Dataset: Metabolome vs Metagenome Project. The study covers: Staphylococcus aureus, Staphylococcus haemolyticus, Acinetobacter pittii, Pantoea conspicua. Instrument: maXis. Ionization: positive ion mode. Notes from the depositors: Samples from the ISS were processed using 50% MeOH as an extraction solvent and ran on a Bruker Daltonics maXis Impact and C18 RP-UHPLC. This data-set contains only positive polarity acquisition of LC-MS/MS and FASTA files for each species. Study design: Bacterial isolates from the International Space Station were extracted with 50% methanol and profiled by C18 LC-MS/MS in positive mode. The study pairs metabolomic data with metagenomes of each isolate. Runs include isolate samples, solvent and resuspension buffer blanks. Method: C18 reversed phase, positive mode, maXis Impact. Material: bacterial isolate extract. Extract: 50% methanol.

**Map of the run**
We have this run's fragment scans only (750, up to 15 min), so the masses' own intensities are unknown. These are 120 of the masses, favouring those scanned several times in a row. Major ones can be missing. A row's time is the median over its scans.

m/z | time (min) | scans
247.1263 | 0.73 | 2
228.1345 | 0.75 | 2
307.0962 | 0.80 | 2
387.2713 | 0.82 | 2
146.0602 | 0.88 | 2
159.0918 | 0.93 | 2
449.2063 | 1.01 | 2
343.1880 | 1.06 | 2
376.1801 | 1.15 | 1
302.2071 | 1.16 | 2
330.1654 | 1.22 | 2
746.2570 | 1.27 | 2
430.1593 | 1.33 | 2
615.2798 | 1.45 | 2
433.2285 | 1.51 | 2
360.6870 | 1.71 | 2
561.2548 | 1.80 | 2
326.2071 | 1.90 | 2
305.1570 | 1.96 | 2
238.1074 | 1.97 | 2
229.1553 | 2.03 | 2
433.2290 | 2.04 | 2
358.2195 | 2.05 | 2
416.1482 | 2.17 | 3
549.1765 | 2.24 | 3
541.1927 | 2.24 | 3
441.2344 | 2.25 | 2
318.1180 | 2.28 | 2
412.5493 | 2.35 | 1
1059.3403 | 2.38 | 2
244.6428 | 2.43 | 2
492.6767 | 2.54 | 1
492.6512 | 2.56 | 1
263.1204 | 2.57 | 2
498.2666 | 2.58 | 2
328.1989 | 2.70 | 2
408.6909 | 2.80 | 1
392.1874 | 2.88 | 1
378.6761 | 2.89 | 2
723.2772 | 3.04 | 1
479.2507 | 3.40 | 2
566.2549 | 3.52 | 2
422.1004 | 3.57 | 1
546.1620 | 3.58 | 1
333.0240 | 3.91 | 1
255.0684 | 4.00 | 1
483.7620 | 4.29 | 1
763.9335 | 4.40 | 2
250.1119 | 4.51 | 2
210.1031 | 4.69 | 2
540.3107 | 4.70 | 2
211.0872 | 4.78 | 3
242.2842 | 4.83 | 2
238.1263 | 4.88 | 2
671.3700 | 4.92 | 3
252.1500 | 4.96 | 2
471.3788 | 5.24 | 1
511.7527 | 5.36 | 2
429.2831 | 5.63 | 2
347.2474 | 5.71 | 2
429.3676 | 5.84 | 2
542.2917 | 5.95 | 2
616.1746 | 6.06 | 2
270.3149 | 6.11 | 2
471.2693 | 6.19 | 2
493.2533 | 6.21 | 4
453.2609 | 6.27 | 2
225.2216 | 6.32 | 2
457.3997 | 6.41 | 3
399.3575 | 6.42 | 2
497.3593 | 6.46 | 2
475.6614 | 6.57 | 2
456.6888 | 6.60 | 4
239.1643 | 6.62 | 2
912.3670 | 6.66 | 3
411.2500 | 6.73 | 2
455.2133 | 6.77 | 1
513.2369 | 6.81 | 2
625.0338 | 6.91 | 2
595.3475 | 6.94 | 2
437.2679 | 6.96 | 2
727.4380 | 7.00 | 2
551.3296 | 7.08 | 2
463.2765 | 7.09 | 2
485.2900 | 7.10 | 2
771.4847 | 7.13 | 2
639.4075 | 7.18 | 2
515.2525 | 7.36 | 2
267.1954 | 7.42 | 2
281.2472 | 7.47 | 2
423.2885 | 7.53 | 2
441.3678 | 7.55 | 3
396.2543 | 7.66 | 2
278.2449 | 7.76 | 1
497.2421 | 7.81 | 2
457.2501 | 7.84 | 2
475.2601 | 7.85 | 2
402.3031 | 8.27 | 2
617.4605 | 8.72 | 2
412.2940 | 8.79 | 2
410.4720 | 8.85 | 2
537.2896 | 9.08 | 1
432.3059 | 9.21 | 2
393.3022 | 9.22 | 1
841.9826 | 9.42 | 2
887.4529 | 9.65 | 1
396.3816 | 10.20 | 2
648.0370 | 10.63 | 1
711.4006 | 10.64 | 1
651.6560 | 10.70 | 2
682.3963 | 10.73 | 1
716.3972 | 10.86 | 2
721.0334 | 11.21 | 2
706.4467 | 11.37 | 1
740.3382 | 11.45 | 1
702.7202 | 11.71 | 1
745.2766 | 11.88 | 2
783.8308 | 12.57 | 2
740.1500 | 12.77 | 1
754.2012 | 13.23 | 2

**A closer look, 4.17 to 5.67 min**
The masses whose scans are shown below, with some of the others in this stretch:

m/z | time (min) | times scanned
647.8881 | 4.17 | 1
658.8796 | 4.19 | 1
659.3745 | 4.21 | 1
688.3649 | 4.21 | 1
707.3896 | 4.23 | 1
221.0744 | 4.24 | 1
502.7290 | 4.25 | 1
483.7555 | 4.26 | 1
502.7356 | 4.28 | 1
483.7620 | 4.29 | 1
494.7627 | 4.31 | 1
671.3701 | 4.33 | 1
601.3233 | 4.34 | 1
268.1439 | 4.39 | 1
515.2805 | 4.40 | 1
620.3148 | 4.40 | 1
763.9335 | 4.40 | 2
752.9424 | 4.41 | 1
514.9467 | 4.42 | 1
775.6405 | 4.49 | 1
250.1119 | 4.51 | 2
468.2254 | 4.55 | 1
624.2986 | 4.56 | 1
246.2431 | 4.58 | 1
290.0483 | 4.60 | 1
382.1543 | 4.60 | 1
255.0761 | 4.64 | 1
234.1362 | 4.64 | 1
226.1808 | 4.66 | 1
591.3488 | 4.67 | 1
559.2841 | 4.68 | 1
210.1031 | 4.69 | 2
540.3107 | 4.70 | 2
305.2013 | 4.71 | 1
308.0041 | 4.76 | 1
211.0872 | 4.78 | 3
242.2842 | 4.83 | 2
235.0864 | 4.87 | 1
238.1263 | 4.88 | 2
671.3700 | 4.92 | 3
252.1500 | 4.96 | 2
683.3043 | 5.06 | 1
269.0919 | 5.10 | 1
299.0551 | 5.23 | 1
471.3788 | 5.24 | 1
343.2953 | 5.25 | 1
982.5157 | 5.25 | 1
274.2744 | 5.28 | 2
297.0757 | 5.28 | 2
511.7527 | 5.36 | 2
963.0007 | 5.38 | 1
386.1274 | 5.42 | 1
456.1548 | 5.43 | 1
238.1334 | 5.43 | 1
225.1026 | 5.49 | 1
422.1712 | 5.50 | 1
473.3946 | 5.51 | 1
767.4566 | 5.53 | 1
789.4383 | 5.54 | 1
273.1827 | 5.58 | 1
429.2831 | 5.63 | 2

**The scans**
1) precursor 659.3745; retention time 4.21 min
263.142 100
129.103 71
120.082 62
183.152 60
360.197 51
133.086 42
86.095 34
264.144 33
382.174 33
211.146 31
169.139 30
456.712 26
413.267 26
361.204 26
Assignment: Low-mass fragments fit 133.086 C6H13O3+, 129.103 C6H13N2O+, 86.095 C5H12N+. Possible markers: 133.086 (polyethylene glycol unit), 86.095 (leucine or isoleucine immonium). No formula scored well. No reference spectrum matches.

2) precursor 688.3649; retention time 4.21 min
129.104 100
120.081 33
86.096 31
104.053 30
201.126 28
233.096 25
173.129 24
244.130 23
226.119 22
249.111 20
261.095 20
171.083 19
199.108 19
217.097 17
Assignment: Low-mass fragments fit 120.081 C8H10N+, 86.096 C5H12N+. Possible markers: 120.081 (phenylalanine immonium), 86.096 (leucine or isoleucine immonium). No formula scored well. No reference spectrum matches.

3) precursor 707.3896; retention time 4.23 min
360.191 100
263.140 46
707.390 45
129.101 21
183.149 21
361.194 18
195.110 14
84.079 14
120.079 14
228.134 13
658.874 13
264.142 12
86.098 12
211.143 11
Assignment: No formula scored well. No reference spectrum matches.

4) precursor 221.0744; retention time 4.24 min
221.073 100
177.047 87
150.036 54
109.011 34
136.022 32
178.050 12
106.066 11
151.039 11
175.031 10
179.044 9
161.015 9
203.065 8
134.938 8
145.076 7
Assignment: [M+H]+ of C11H12N2OS, probably 2-(4-Morpholinyl)benzothiazole, c1ccc2sc(N3CCOCC3)nc2c1. Class: Benzothiazoles.
Peak assignments:
- m/z 221.073 C11H13N2OS+ precursor
- m/z 203.065 C11H11N2S+
- m/z 177.047 C9H9N2S+
- m/z 150.036 C8H8NS+
- m/z 145.076 C9H9N2+
- m/z 136.022 C7H6NS+ from *c1nc2ccccc2s1
- m/z 109.011 C6H5S+
- m/z 106.066 C7H8N+
Chance of each structure for C11H12N2OS [M+H]+:
- 2-(4-Morpholinyl)benzothiazole, c1ccc2sc(N3CCOCC3)nc2c1 90%
- other 10%

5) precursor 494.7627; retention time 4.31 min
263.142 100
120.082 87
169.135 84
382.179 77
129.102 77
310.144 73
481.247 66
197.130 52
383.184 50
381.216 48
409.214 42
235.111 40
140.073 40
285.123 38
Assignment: Low-mass fragments fit 120.082 C8H10N+. Possible markers: 120.082 (phenylalanine immonium). No formula scored well. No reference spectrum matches.

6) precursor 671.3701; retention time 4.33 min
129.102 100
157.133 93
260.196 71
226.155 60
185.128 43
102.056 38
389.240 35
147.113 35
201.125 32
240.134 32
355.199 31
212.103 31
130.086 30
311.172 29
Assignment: Low-mass fragments fit 102.056 C4H8NO2+. No formula scored well. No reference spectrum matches.

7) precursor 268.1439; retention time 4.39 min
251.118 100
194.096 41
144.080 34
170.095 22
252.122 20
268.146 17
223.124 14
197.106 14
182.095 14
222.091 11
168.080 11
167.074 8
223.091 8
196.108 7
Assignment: Likely formula C16H17N3O ([M+H]+, ion C16H18N3O+).
Peak assignments:
- m/z 268.146 C16H18N3O+ precursor
- m/z 251.118 C16H15N2O+
- m/z 223.124 C15H15N2+
- m/z 222.091 C15H12NO+
- m/z 197.106 C13H13N2+
- m/z 194.096 C14H12N+
- m/z 170.095 C12H12N+
- m/z 168.080 C12H10N+
- m/z 144.080 C10H10N+
Chance of each structure for C16H17N3O [M+H]+:
- NC(=O)C1=CN2CCc3c([nH]c4ccccc34)C2CC1 (in silico) 15%
- other 85%

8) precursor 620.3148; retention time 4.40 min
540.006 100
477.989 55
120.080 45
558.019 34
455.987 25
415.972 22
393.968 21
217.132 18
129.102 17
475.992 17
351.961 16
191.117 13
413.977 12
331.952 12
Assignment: Low-mass fragments fit 129.102 C6H13N2O+, 120.080 C8H10N+. Possible markers: 120.080 (phenylalanine immonium). No formula scored well. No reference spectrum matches.

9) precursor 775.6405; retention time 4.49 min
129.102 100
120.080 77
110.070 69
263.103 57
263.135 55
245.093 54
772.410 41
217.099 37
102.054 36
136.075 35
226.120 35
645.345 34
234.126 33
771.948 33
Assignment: Low-mass fragments fit 120.080 C8H10N+. Possible markers: 120.080 (phenylalanine immonium). No formula scored well. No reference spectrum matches.

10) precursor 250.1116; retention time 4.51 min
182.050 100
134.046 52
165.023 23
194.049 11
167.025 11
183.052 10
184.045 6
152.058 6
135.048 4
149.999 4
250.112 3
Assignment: Likely formula C11H15N5S ([M+H]+, ion C11H16N5S+). Class: Imidazopyrimidines.
Peak assignments:
- m/z 250.112 C11H16N5S+ precursor
- m/z 194.049 C7H8N5S+
- m/z 182.050 C6H8N5S+
- m/z 167.025 C5H5N5S+•
- m/z 165.023 C6H5N4S+
- m/z 134.046 C5H4N5+
Chance of each structure for C11H15N5S [M+H]+:
- N-(3-methylbut-2-enyl)-2-methylsulfanyl-7H-purin-6-amine, CSc1nc(NCC=C(C)C)c2[nH]cnc2n1 34%
- other 66%

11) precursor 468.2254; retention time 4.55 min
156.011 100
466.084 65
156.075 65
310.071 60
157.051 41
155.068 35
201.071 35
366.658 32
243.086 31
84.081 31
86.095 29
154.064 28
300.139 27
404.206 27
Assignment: Low-mass fragments fit 86.095 C5H12N+, 84.081 C5H10N+. Possible markers: 86.095 (leucine or isoleucine immonium), 84.081 (lysine or pipecolate immonium). No formula scored well. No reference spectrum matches.

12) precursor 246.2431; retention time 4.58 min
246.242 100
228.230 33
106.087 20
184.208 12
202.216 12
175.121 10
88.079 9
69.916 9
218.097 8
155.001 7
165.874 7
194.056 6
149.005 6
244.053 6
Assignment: Tentative composition C14H32NO2+.

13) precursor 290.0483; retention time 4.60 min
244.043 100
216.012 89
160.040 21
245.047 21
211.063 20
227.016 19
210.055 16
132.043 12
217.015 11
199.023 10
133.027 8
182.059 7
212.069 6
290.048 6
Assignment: Likely formula C14H11NO4S ([M+H]+, ion C14H12NO4S+).
Peak assignments:
- m/z 290.048 C14H12NO4S+ precursor
- m/z 244.043 C13H10NO2S+
- m/z 227.016 C13H7O2S+
- m/z 216.012 C11H6NO2S+
- m/z 212.069 C13H10NO2+
- m/z 211.063 C13H9NO2+•
- m/z 210.055 C13H8NO2+
- m/z 182.059 C12H8NO+
- m/z 160.040 C9H6NO2+
- m/z 132.043 C8H6NO+
Chance of each structure for C14H11NO4S [M+H]+:
- O=C1C2=C(SCCC(C(=O)O)N2)C(=O)c2ccccc21 (in silico) 20%
- other 80%

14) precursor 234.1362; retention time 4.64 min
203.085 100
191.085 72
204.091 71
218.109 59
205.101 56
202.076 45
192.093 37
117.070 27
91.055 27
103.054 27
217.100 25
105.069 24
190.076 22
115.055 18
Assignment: Composition C18H17+; not identified further. Class: Dibenzocycloheptenes. The selected precursor is its M+1 isotope peak.

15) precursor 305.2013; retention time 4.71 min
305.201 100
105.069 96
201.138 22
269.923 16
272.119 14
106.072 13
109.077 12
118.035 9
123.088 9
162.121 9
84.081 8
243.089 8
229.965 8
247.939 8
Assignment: Tentative composition C21H25N2+.
Peak assignments:
- m/z 305.201 C21H25N2+ precursor
- m/z 201.138 C13H17N2+
- m/z 105.069 C8H9+
- m/z 84.081 C5H10N+

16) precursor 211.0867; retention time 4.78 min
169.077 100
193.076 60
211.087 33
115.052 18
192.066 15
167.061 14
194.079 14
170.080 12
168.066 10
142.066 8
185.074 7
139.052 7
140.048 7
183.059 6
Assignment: Composition C13H11N2O+; not identified further. This scan alone may not settle the call.

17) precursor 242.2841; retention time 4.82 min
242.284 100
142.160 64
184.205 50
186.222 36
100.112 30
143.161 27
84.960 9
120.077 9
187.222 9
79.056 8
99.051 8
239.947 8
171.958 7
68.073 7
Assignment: Composition C16H36N+; not identified further.
Peak assignments:
- m/z 242.284 C16H36N+ precursor
- m/z 186.222 C12H28N+
- m/z 184.205 C12H26N+
- m/z 142.160 C9H20N+
- m/z 100.112 C6H14N+

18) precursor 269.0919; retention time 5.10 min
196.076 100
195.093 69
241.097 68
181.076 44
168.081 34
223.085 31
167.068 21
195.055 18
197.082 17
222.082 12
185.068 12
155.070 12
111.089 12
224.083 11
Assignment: Likely formula C15H12N2O3 ([M+H]+, ion C15H13N2O3+).
Peak assignments:
- m/z 241.097 C14H13N2O2+
- m/z 223.085 C14H11N2O+
- m/z 196.076 C13H10NO+
- m/z 195.055 C12H7N2O+
- m/z 181.076 C12H9N2+
- m/z 168.081 C12H10N+

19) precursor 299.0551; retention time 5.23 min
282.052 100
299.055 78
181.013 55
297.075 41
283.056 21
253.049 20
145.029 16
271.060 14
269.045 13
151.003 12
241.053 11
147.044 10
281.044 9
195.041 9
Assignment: Likely formula C16H10O6 ([M+H]+, ion C16H11O6+).
Peak assignments:
- m/z 299.055 C16H11O6+ precursor
- m/z 282.052 C16H10O5+•
- m/z 281.044 C16H9O5+
- m/z 271.060 C15H11O5+
- m/z 269.045 C15H9O5+
- m/z 253.049 C15H9O4+
- m/z 181.013 C8H5O5+
- m/z 147.044 C9H7O2+
- m/z 145.029 C9H5O2+
Chance of each structure for C16H10O6 [M+H]+:
- Irisone B, O=c1c(-c2ccccc2O)coc2cc3c(c(O)c12)OCO3 36%
- other 64%

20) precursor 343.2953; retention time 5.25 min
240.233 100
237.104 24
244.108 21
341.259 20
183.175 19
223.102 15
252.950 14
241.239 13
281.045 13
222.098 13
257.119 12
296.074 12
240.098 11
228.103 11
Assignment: Tentative composition C19H39N2O3+. Much of the strong signal is not assigned to this ion.

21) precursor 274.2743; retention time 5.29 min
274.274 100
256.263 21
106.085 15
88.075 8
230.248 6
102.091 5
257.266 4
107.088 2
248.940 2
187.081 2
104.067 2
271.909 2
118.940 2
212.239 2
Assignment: Likely formula C16H35NO2 ([M+H]+, ion C16H36NO2+).
Peak assignments:
- m/z 274.274 C16H36NO2+ precursor
- m/z 256.263 C16H34NO+
- m/z 230.248 C14H32NO+
- m/z 106.085 C4H12NO2+
- m/z 102.091 C5H12NO+
- m/z 88.075 C4H10NO+
Chance of each structure:
- Lauryldiethanolamine, CCCCCCCCCCCCN(CCO)CCO as [M+H]+ 35%
- Palmitic acid, CCCCCCCCCCCCCCCC(=O)O as [M+NH4]+ 26%
- other 39%

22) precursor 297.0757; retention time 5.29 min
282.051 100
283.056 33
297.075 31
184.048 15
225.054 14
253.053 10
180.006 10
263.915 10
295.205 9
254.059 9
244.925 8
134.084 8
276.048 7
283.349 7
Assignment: Composition C17H13O5+; not identified further.
Peak assignments:
- m/z 297.075 C17H13O5+ precursor
- m/z 282.051 C16H10O5+•
- m/z 225.054 C14H9O3+
Chance of each structure for C17H14O6 [M+H-H2O]+:
- Ermanin, COc1ccc(-c2oc3cc(O)cc(O)c3c(=O)c2OC)cc1 26%
- Jaranol, COc1cc(O)c2c(=O)c(OC)c(-c3ccc(O)cc3)oc2c1 8%
- other 66%

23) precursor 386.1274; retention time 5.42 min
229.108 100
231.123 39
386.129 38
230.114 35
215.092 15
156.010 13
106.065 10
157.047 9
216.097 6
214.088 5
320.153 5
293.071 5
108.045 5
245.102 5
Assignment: Likely formula C18H19N5O3S ([M+H]+, ion C18H20N5O3S+). Class: Benzene and substituted derivatives.
Peak assignments:
- m/z 386.129 C18H20N5O3S+ precursor
- m/z 293.071 C12H13N4O3S+
- m/z 245.102 C12H13N4O2+
- m/z 231.123 C12H15N4O+
- m/z 229.108 C12H13N4O+
- m/z 215.092 C11H11N4O+
- m/z 108.045 C6H6NO+
- m/z 106.065 C7H8N+
Chance of each structure for C18H19N5O3S [M+H]+:
- Nc1ccc(S(=O)(=O)Nc2nc3ccccc3nc2N2CCOCC2)cc1 11%
- other 89%

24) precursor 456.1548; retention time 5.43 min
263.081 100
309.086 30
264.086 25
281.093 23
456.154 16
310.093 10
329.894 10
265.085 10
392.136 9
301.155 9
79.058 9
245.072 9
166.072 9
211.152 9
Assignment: Likely formula C26H21N3O5 ([M+H]+, ion C26H22N3O5+). This scan alone may not settle the call.
Peak assignments:
- m/z 456.154 C26H22N3O5+ precursor
- m/z 310.093 C17H14N2O4+•
- m/z 309.086 C17H13N2O4+
- m/z 281.093 C16H13N2O3+
- m/z 263.081 C16H11N2O2+
- m/z 245.072 C16H9N2O+
Chance of each structure for C26H21N3O5 [M+H]+:
- O=C(NC(Cc1ccccc1)C(=O)O)c1cc2c([nH]c3ccccc32)c(-c2ccc(CO)o2)n1 (in silico) 17%
- other 83%

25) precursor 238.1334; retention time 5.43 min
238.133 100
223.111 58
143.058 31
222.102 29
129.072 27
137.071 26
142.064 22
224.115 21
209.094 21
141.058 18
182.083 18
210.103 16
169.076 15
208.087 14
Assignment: Tentative composition C15H16N3+.

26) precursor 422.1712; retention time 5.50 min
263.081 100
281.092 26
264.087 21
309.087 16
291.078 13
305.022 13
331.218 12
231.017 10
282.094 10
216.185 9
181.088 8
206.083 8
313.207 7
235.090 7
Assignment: Likely formula C23H23N3O5 ([M+H]+, ion C23H24N3O5+).
Peak assignments:
- m/z 309.087 C17H13N2O4+
- m/z 291.078 C17H11N2O3+
- m/z 281.092 C16H13N2O3+
- m/z 263.081 C16H11N2O2+

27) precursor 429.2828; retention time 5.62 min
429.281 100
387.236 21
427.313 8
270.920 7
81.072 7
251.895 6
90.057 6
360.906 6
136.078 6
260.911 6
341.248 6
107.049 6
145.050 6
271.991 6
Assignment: Losses from the precursor: C3H6 to 387.236. No formula scored well. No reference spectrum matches.

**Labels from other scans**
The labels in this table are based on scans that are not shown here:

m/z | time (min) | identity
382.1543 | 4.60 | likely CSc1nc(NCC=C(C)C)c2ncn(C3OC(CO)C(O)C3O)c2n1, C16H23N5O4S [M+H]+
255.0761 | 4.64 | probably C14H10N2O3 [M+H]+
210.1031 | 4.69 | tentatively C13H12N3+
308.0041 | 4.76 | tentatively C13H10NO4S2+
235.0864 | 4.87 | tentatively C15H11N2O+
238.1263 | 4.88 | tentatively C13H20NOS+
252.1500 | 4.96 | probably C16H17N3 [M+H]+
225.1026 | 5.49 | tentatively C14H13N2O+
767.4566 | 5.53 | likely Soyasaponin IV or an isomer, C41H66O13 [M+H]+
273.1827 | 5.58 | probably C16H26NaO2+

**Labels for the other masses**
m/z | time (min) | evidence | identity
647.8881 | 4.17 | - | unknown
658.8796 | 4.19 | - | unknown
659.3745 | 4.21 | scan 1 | unknown
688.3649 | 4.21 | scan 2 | unknown
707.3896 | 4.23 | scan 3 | unknown
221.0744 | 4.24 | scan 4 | likely 2-(4-Morpholinyl)benzothiazole, C11H12N2OS [M+H]+, usually a lab contaminant
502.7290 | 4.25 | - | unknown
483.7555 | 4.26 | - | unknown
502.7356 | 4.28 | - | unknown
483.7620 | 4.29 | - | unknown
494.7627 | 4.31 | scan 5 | unknown
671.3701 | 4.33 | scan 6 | unknown
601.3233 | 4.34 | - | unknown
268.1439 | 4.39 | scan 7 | probably C16H17N3O [M+H]+
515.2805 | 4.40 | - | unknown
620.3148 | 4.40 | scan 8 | unknown
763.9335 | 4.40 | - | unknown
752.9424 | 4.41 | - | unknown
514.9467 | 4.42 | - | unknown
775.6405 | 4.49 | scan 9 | unknown
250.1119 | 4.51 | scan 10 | probably C11H15N5S [M+H]+
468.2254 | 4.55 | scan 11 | unknown
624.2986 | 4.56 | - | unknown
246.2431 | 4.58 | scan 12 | tentatively C14H32NO2+
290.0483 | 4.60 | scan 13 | probably C14H11NO4S [M+H]+
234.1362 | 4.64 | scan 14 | perhaps an isotope peak of C18H17+
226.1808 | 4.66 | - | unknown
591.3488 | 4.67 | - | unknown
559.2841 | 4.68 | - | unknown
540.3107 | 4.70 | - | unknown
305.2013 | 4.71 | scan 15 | tentatively C21H25N2+
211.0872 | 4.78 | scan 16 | probably C13H11N2O+
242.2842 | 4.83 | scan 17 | C16H36N+
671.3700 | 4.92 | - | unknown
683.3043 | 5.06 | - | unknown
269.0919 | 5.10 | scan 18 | probably C15H12N2O3 [M+H]+
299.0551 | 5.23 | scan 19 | probably C16H10O6 [M+H]+
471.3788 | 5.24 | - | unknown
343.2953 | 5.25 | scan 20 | tentatively C19H39N2O3+ (the spectrum may be mixed)
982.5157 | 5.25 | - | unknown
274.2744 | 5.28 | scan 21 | probably C16H35NO2 [M+H]+
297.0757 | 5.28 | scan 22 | C17H13O5+
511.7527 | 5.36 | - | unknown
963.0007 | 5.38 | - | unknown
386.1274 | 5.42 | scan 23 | probably C18H19N5O3S [M+H]+
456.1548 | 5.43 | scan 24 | probably C26H21N3O5 [M+H]+
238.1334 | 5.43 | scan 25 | tentatively C15H16N3+
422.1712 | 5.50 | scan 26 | probably C23H23N3O5 [M+H]+
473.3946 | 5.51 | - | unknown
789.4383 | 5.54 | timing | probably [M+Na]+ of the molecule that gives 767.4566 (likely Soyasaponin IV or an isomer)
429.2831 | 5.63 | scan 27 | unknown

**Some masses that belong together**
- At 5.53 min, 2 masses probably come from one molecule, likely Soyasaponin IV or an isomer (C41H66O13): 767.4566 [M+H]+ and 789.4383 [M+Na]+.